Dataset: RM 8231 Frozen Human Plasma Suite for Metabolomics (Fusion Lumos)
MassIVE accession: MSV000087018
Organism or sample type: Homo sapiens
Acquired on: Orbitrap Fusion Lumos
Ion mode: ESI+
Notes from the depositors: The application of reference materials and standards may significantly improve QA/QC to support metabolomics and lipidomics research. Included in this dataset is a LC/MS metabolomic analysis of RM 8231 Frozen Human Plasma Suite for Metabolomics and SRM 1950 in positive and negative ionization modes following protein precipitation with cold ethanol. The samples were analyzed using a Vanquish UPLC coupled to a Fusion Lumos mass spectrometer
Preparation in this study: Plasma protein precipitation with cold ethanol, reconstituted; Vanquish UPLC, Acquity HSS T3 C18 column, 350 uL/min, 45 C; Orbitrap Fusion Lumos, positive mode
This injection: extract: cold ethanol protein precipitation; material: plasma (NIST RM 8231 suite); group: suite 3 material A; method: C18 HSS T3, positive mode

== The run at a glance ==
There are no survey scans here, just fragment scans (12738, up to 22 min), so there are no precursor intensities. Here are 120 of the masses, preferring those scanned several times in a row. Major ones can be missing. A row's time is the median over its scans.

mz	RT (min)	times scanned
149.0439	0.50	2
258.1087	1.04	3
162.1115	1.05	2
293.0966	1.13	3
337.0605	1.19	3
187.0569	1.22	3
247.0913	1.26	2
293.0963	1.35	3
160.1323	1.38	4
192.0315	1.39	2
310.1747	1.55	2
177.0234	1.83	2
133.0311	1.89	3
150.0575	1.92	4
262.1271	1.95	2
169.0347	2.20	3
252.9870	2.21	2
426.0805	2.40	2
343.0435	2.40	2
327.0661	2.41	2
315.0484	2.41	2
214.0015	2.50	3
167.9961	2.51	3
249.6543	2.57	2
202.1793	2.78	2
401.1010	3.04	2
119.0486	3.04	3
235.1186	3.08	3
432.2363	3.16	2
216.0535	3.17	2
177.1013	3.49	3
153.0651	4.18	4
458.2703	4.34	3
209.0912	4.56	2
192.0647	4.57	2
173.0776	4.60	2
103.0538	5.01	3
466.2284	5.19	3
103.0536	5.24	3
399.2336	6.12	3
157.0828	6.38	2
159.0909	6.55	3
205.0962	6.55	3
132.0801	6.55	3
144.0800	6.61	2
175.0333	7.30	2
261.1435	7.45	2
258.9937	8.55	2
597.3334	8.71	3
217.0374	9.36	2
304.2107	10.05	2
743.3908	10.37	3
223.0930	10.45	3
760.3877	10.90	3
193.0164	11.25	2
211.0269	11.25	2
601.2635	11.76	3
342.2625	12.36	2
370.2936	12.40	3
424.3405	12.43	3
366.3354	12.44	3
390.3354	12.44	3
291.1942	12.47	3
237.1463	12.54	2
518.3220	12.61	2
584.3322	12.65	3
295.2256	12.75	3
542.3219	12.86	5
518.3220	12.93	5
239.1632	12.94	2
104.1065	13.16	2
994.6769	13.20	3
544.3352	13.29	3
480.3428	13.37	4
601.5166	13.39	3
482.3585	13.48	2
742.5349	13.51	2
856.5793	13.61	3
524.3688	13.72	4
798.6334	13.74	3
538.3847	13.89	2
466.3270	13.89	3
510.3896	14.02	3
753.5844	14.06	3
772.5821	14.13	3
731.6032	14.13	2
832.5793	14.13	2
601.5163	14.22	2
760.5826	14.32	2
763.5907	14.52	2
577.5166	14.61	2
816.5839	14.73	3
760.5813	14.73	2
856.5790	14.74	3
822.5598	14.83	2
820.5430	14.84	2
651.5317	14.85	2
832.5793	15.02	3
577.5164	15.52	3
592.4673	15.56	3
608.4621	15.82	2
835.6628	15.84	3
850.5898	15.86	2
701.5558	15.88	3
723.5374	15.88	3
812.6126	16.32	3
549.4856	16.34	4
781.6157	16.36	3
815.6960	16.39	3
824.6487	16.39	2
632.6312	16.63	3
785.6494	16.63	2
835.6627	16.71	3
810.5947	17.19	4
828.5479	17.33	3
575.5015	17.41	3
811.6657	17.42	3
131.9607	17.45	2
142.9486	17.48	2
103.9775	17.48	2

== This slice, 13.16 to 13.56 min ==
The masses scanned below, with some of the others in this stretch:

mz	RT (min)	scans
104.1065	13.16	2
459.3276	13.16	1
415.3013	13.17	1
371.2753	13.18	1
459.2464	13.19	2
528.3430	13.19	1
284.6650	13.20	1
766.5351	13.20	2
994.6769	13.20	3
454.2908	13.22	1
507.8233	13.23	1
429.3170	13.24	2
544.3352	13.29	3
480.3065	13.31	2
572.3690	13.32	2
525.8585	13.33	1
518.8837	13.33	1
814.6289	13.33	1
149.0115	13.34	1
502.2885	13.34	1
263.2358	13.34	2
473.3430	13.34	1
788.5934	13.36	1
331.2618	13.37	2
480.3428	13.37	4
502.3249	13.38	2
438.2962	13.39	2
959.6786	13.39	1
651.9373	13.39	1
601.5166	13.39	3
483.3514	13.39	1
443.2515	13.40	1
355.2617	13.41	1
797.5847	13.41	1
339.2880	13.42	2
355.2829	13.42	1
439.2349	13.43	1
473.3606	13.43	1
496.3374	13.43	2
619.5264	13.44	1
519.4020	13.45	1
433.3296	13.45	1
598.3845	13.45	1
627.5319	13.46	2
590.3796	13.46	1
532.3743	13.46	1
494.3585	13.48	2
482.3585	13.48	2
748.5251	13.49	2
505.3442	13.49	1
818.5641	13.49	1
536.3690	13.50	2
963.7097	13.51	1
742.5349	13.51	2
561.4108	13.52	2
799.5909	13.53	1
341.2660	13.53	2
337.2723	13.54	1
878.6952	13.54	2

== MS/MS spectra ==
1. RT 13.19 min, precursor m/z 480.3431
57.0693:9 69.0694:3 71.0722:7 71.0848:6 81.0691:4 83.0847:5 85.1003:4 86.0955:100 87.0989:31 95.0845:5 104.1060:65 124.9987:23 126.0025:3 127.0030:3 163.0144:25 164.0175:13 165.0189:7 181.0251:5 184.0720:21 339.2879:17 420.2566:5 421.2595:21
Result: Fragments with one fitting formula: 104.1060 C5H14NO+, 86.0955 C5H12N+, 83.0847 C6H11+, 71.0848 C5H11+, 57.0693 C4H9+. Commonly read as 104.1060 (choline), though other structures fit.

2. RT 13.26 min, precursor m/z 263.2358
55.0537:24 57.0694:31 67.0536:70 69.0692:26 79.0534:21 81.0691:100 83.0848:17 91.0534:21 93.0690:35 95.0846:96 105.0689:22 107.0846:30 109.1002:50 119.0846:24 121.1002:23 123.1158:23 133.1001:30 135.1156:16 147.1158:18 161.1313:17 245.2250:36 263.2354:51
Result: Ion formula C18H31O+; adduct and structure open. Class: Fatty Acyls.
Annotated peaks: m/z 263.2354 C18H31O+ (precursor) | m/z 245.2250 C18H29+ | m/z 161.1313 C12H17+ | m/z 147.1158 C11H15+ | m/z 135.1156 C10H15+ | m/z 133.1001 C10H13+ | m/z 123.1158 C9H15+ | m/z 121.1002 C9H13+ | m/z 119.0846 C9H11+ | m/z 109.1002 C8H13+ | m/z 107.0846 C8H11+ | m/z 105.0689 C8H9+ | m/z 95.0846 C7H11+ | m/z 93.0690 C7H9+ | m/z 91.0534 C7H7+ | m/z 83.0848 C6H11+ | m/z 81.0691 C6H9+ | m/z 79.0534 C6H7+ | m/z 69.0692 C5H9+ | m/z 67.0536 C5H7+ | m/z 57.0694 C4H9+ | m/z 55.0537 C4H7+

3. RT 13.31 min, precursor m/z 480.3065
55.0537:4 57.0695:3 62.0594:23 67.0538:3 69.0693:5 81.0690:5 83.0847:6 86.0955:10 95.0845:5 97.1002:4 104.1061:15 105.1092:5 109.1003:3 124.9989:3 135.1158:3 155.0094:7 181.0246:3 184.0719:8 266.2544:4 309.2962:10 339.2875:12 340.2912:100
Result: Ion formula C23H47NO7P+; adduct and structure open.

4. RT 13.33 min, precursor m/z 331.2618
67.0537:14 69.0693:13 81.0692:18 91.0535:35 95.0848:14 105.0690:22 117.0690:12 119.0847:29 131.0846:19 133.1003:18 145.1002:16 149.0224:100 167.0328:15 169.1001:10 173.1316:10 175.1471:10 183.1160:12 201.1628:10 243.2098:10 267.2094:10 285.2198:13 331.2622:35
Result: Ion formula C22H35O2+; adduct and structure open.
Annotated peaks: m/z 331.2622 C22H35O2+ (precursor) | m/z 285.2198 C20H29O+ | m/z 267.2094 C20H27+ | m/z 243.2098 C18H27+ | m/z 201.1628 C15H21+ | m/z 175.1471 C13H19+ | m/z 173.1316 C13H17+ | m/z 169.1001 C13H13+ | m/z 145.1002 C11H13+ | m/z 133.1003 C10H13+ | m/z 131.0846 C10H11+ | m/z 119.0847 C9H11+ | m/z 117.0690 C9H9+ | m/z 105.0690 C8H9+ | m/z 95.0848 C7H11+ | m/z 91.0535 C7H7+ | m/z 81.0692 C6H9+ | m/z 69.0693 C5H9+ | m/z 67.0537 C5H7+

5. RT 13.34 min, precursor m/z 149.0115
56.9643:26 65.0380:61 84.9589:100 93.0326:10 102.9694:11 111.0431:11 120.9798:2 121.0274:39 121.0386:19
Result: Probably not a sample metabolite as such: calcium adduct ion, CaC3H9O4+. This scan alone may not settle the call.

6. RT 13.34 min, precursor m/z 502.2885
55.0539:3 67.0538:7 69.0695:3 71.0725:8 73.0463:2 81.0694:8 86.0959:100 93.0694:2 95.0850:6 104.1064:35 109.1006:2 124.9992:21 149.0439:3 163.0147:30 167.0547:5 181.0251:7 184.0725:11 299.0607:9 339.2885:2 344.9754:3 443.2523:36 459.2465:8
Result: Likely the lipid LPC 15:1 (C23H46NO7P, [M+Na]+).
Annotated peaks: m/z 443.2523 C23H40O6P+ | m/z 104.1064 C5H14NO+ | m/z 95.0850 C7H11+ | m/z 86.0959 C5H12N+ | m/z 81.0694 C6H9+ | m/z 67.0538 C5H7+

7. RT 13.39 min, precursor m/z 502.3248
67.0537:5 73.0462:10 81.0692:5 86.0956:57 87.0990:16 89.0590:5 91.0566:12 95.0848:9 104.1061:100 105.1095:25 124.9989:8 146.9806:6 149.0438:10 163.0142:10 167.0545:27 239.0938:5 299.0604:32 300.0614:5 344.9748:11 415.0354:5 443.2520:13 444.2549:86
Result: C24H50NNaO6P+; most likely C24H50NO6P as [M+Na]+. No structure assigned.

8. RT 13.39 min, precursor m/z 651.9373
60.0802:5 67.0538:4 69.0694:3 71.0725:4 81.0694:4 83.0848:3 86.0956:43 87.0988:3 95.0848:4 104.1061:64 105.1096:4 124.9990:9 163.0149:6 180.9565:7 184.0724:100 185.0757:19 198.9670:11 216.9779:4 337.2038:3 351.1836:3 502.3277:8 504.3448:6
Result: Fragments with one fitting formula: 104.1061 C5H14NO+, 86.0956 C5H12N+. Commonly read as 104.1061 (choline), though other structures fit.

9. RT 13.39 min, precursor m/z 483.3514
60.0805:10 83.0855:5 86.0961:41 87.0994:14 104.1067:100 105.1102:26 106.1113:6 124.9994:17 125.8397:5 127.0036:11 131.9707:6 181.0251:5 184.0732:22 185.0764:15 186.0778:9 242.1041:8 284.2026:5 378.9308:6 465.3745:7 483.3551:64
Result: Fragments with one fitting formula: 104.1067 C5H14NO+, 86.0961 C5H12N+, 60.0805 C3H10N+. Commonly read as 104.1067 (choline), though other structures fit.

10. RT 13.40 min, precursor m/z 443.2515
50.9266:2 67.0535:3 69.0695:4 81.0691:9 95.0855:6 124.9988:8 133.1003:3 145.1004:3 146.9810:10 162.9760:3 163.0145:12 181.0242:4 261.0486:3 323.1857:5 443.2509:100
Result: Formula candidates: C21H41NaO6P+, score 0.61. Top candidate: [M+Na]+ of C21H41O6P. Assuming C21H41NaO6P+: peaks explained: 261.0486 C8H15NaO6P+, 162.9760 C2H5NaO5P+, 146.9810 C2H5NaO4P+, 145.1004 C11H13+, 133.1003 C10H13+, 95.0855 C7H11+, 81.0691 C6H9+, 69.0695 C5H9+, 67.0535 C5H7+.

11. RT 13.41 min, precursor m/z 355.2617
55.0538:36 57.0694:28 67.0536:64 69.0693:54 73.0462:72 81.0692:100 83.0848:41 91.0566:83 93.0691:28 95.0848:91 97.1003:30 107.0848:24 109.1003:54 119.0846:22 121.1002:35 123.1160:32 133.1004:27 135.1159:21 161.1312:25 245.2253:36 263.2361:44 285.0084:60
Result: Best ion formula, uncertain: C24H35O2+. This scan alone may not settle the call.
Annotated peaks: m/z 245.2253 C18H29+ | m/z 161.1312 C12H17+ | m/z 135.1159 C10H15+ | m/z 133.1004 C10H13+ | m/z 123.1160 C9H15+ | m/z 121.1002 C9H13+ | m/z 119.0846 C9H11+ | m/z 109.1003 C8H13+ | m/z 107.0848 C8H11+ | m/z 97.1003 C7H13+ | m/z 95.0848 C7H11+ | m/z 93.0691 C7H9+ | m/z 83.0848 C6H11+ | m/z 81.0692 C6H9+ | m/z 69.0693 C5H9+ | m/z 67.0536 C5H7+ | m/z 57.0694 C4H9+ | m/z 55.0538 C4H7+

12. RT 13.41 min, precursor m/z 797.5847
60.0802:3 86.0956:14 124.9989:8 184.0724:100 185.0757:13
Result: Best ion formula, uncertain: C45H83NO8P+.

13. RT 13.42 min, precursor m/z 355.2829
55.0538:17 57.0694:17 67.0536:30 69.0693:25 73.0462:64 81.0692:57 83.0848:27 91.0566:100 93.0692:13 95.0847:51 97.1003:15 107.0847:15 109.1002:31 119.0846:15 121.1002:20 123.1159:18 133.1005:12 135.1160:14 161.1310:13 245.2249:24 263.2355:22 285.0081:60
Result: Ion formula C21H39O4+; adduct and structure open. Class: Glycerolipids.
Annotated peaks: m/z 263.2355 C18H31O+ | m/z 245.2249 C18H29+ | m/z 161.1310 C12H17+ | m/z 135.1160 C10H15+ | m/z 133.1005 C10H13+ | m/z 123.1159 C9H15+ | m/z 121.1002 C9H13+ | m/z 119.0846 C9H11+ | m/z 109.1002 C8H13+ | m/z 107.0847 C8H11+ | m/z 97.1003 C7H13+ | m/z 95.0847 C7H11+ | m/z 93.0692 C7H9+ | m/z 83.0848 C6H11+ | m/z 81.0692 C6H9+ | m/z 69.0693 C5H9+ | m/z 67.0536 C5H7+ | m/z 57.0694 C4H9+ | m/z 55.0538 C4H7+

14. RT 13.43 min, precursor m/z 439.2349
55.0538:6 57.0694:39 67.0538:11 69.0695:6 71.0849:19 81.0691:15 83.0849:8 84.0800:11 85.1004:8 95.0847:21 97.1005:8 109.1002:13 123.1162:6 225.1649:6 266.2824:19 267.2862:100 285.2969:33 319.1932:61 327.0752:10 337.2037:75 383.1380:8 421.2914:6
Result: Fragments with one fitting formula: 123.1162 C9H15+, 109.1002 C8H13+, 97.1005 C7H13+, 95.0847 C7H11+, 85.1004 C6H13+, 84.0800 C5H10N+, 83.0849 C6H11+, 81.0691 C6H9+, 71.0849 C5H11+, 69.0695 C5H9+, 67.0538 C5H7+, 57.0694 C4H9+, 55.0538 C4H7+.

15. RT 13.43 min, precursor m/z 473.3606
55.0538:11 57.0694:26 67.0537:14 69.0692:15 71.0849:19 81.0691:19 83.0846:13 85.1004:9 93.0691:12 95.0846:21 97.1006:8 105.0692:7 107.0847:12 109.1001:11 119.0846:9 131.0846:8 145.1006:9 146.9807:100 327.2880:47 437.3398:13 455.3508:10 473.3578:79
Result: Ion formula C30H49O4+; adduct and structure open.
Annotated peaks: m/z 473.3578 C30H49O4+ (precursor) | m/z 327.2880 C20H39O3+ | m/z 145.1006 C11H13+ | m/z 131.0846 C10H11+ | m/z 119.0846 C9H11+ | m/z 109.1001 C8H13+ | m/z 107.0847 C8H11+ | m/z 105.0692 C8H9+ | m/z 97.1006 C7H13+ | m/z 95.0846 C7H11+ | m/z 93.0691 C7H9+ | m/z 85.1004 C6H13+ | m/z 83.0846 C6H11+ | m/z 81.0691 C6H9+ | m/z 71.0849 C5H11+ | m/z 69.0692 C5H9+ | m/z 67.0537 C5H7+ | m/z 57.0694 C4H9+ | m/z 55.0538 C4H7+

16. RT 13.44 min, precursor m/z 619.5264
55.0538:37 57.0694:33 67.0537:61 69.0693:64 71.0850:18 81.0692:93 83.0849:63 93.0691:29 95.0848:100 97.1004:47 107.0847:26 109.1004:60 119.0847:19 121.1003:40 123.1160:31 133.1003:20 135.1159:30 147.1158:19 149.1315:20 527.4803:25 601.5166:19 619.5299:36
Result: C39H71O5+; most likely C39H70O5 as [M+H]+. No structure assigned.
Annotated peaks: m/z 619.5299 C39H71O5+ (precursor) | m/z 601.5166 C39H69O4+ | m/z 149.1315 C11H17+ | m/z 147.1158 C11H15+ | m/z 135.1159 C10H15+ | m/z 133.1003 C10H13+ | m/z 123.1160 C9H15+ | m/z 121.1003 C9H13+ | m/z 119.0847 C9H11+ | m/z 109.1004 C8H13+ | m/z 107.0847 C8H11+ | m/z 97.1004 C7H13+ | m/z 95.0848 C7H11+ | m/z 93.0691 C7H9+ | m/z 83.0849 C6H11+ | m/z 81.0692 C6H9+ | m/z 71.0850 C5H11+ | m/z 69.0693 C5H9+ | m/z 67.0537 C5H7+ | m/z 57.0694 C4H9+ | m/z 55.0538 C4H7+

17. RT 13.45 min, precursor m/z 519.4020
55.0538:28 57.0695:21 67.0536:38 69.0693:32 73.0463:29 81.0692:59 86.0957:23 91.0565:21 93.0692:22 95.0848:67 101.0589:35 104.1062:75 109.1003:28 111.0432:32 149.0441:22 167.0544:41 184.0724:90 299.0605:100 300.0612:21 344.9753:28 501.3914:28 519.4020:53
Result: Fragments with one fitting formula: 111.0432 C6H7O2+, 109.1003 C8H13+, 104.1062 C5H14NO+, 101.0589 C5H9O2+, 95.0848 C7H11+, 93.0692 C7H9+, 86.0957 C5H12N+, 81.0692 C6H9+, 69.0693 C5H9+, 67.0536 C5H7+, 57.0695 C4H9+, 55.0538 C4H7+. Commonly read as 104.1062 (choline), though other structures fit.

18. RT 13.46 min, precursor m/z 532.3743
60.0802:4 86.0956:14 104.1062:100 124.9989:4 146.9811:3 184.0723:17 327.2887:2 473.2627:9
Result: A weak lead: LPC O-20:3, C28H54NO6P, [M+H]+.
Annotated peaks: m/z 184.0723 C5H15NO4P+ | m/z 124.9989 C2H6O4P+ | m/z 104.1062 C5H14NO+ | m/z 86.0956 C5H12N+ | m/z 60.0802 C3H10N+

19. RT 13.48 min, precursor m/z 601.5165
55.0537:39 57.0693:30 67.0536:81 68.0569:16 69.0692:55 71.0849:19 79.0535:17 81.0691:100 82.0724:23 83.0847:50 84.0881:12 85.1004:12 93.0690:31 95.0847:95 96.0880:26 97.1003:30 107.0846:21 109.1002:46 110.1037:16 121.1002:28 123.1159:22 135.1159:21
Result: Appears at about the same time as scan 16, and together they fit one molecule, C39H70O5, as [M+H]+ there and [M+H-H2O]+ here. The ion is then C39H69O4+.
Annotated peaks: m/z 135.1159 C10H15+ | m/z 123.1159 C9H15+ | m/z 121.1002 C9H13+ | m/z 109.1002 C8H13+ | m/z 107.0846 C8H11+ | m/z 97.1003 C7H13+ | m/z 95.0847 C7H11+ | m/z 93.0690 C7H9+ | m/z 85.1004 C6H13+ | m/z 83.0847 C6H11+ | m/z 81.0691 C6H9+ | m/z 79.0535 C6H7+ | m/z 71.0849 C5H11+ | m/z 69.0692 C5H9+ | m/z 67.0536 C5H7+ | m/z 57.0693 C4H9+ | m/z 55.0537 C4H7+

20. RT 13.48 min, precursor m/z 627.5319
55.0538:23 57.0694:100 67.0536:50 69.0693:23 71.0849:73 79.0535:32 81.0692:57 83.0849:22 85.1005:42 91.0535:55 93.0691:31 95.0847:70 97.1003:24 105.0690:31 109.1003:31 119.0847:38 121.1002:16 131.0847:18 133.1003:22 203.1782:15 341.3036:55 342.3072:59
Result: Formula candidates: C41H71O4+, score 0.90. Top candidate: [M+H]+ of C41H70O4. Assuming C41H71O4+: assigned product ions: 341.3036 C21H41O3+, 203.1782 C15H23+, 133.1003 C10H13+, 131.0847 C10H11+, 121.1002 C9H13+, 119.0847 C9H11+, 109.1003 C8H13+, 105.0690 C8H9+, 97.1003 C7H13+, 95.0847 C7H11+, 93.0691 C7H9+, 91.0535 C7H7+, 85.1005 C6H13+, 83.0849 C6H11+, 81.0692 C6H9+, 79.0535 C6H7+, 71.0849 C5H11+, 69.0693 C5H9+, 67.0536 C5H7+, 57.0694 C4H9+, 55.0538 C4H7+.

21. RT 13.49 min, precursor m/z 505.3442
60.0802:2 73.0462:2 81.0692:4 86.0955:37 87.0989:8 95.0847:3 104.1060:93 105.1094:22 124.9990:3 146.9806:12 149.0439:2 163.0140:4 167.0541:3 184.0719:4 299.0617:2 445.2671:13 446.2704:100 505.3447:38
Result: Ion formula C24H52NNaO6P+; adduct and structure open. Class: Glycerophospholipids. The selected precursor is its M+1 isotope peak.

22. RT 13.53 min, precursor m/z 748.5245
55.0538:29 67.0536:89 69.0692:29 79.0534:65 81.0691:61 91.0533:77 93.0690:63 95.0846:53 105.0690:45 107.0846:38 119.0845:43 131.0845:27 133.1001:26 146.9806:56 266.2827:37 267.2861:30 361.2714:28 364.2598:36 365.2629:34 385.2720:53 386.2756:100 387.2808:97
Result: Best ion formula, uncertain: C43H75NO7P+. Class: Glycerophospholipids.
Annotated peaks: m/z 385.2720 C25H37O3+ | m/z 364.2598 C25H34NO+ | m/z 361.2714 C23H37O3+ | m/z 266.2827 C18H36N+ | m/z 133.1001 C10H13+ | m/z 131.0845 C10H11+ | m/z 119.0845 C9H11+ | m/z 107.0846 C8H11+ | m/z 105.0690 C8H9+ | m/z 95.0846 C7H11+ | m/z 93.0690 C7H9+ | m/z 91.0533 C7H7+ | m/z 81.0691 C6H9+ | m/z 79.0534 C6H7+ | m/z 69.0692 C5H9+ | m/z 67.0536 C5H7+ | m/z 55.0538 C4H7+

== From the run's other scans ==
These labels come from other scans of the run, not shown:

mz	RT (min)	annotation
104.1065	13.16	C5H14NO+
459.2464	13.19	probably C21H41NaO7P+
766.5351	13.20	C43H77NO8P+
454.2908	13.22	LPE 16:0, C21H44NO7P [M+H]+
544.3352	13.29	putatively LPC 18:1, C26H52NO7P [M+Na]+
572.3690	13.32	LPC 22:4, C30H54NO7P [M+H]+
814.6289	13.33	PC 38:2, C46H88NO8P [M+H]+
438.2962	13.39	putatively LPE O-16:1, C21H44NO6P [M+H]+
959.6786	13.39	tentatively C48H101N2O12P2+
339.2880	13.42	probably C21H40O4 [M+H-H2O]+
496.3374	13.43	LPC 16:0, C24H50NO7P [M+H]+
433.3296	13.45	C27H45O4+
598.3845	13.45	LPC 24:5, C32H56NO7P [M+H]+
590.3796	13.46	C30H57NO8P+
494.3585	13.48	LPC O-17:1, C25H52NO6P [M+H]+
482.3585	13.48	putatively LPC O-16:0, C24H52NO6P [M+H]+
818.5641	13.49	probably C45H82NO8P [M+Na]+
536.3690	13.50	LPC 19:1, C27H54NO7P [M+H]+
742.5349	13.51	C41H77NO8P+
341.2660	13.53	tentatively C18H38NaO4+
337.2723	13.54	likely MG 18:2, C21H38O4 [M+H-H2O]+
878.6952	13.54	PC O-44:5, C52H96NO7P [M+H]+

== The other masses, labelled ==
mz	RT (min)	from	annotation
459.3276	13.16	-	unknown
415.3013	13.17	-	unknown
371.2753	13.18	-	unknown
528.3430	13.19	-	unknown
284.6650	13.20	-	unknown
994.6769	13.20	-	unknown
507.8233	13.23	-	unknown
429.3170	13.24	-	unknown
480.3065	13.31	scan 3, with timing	probably [M+H]+ of the molecule that gives 502.2885 (likely LPC 15:1)
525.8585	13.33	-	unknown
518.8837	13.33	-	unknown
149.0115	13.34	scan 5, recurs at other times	probably a calcium adduct ion (perhaps background, or a peak's tail)
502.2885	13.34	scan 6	likely LPC 15:1, C23H46NO7P [M+Na]+
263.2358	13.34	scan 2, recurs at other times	C18H31O+ (perhaps background, or a peak's tail)
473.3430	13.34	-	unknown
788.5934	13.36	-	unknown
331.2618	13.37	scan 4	C22H35O2+
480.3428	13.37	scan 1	unknown
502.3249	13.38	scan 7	probably C24H50NO6P [M+Na]+
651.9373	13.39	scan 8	unknown
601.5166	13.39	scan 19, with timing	probably [M+H-H2O]+ of the molecule that gives 619.5264 (C39H70O5)
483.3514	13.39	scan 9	unknown
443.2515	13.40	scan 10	unknown
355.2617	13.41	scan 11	tentatively C24H35O2+
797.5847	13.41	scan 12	perhaps an isotope peak of C45H83NO8P+
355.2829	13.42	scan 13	C21H39O4+
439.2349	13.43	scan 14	unknown
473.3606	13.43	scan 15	C30H49O4+
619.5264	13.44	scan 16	probably C39H70O5 [M+H]+
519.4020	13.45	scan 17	unknown
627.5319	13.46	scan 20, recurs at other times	unknown (perhaps background, or a peak's tail)
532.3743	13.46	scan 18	tentatively LPC O-20:3, C28H54NO6P [M+H]+
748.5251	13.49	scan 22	tentatively C43H75NO7P+
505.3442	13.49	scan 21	perhaps an isotope peak of C24H52NNaO6P+
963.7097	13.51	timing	probably [2M+H]+ of the molecule that gives 482.3585 (putatively LPC O-16:0)
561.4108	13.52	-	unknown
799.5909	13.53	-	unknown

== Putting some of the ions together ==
- At 13.34 min, 2 masses probably come from one molecule, likely LPC 15:1 (C23H46NO7P): 502.2885 [M+Na]+ and 480.3065 [M+H]+.
- At 13.44 min, 2 masses probably come from one molecule, C39H70O5: 619.5264 [M+H]+ and 601.5166 [M+H-H2O]+.
- At 13.48 min, 2 masses probably come from one molecule, putatively LPC O-16:0 (C24H52NO6P): 482.3585 [M+H]+ and 963.7097 [2M+H]+.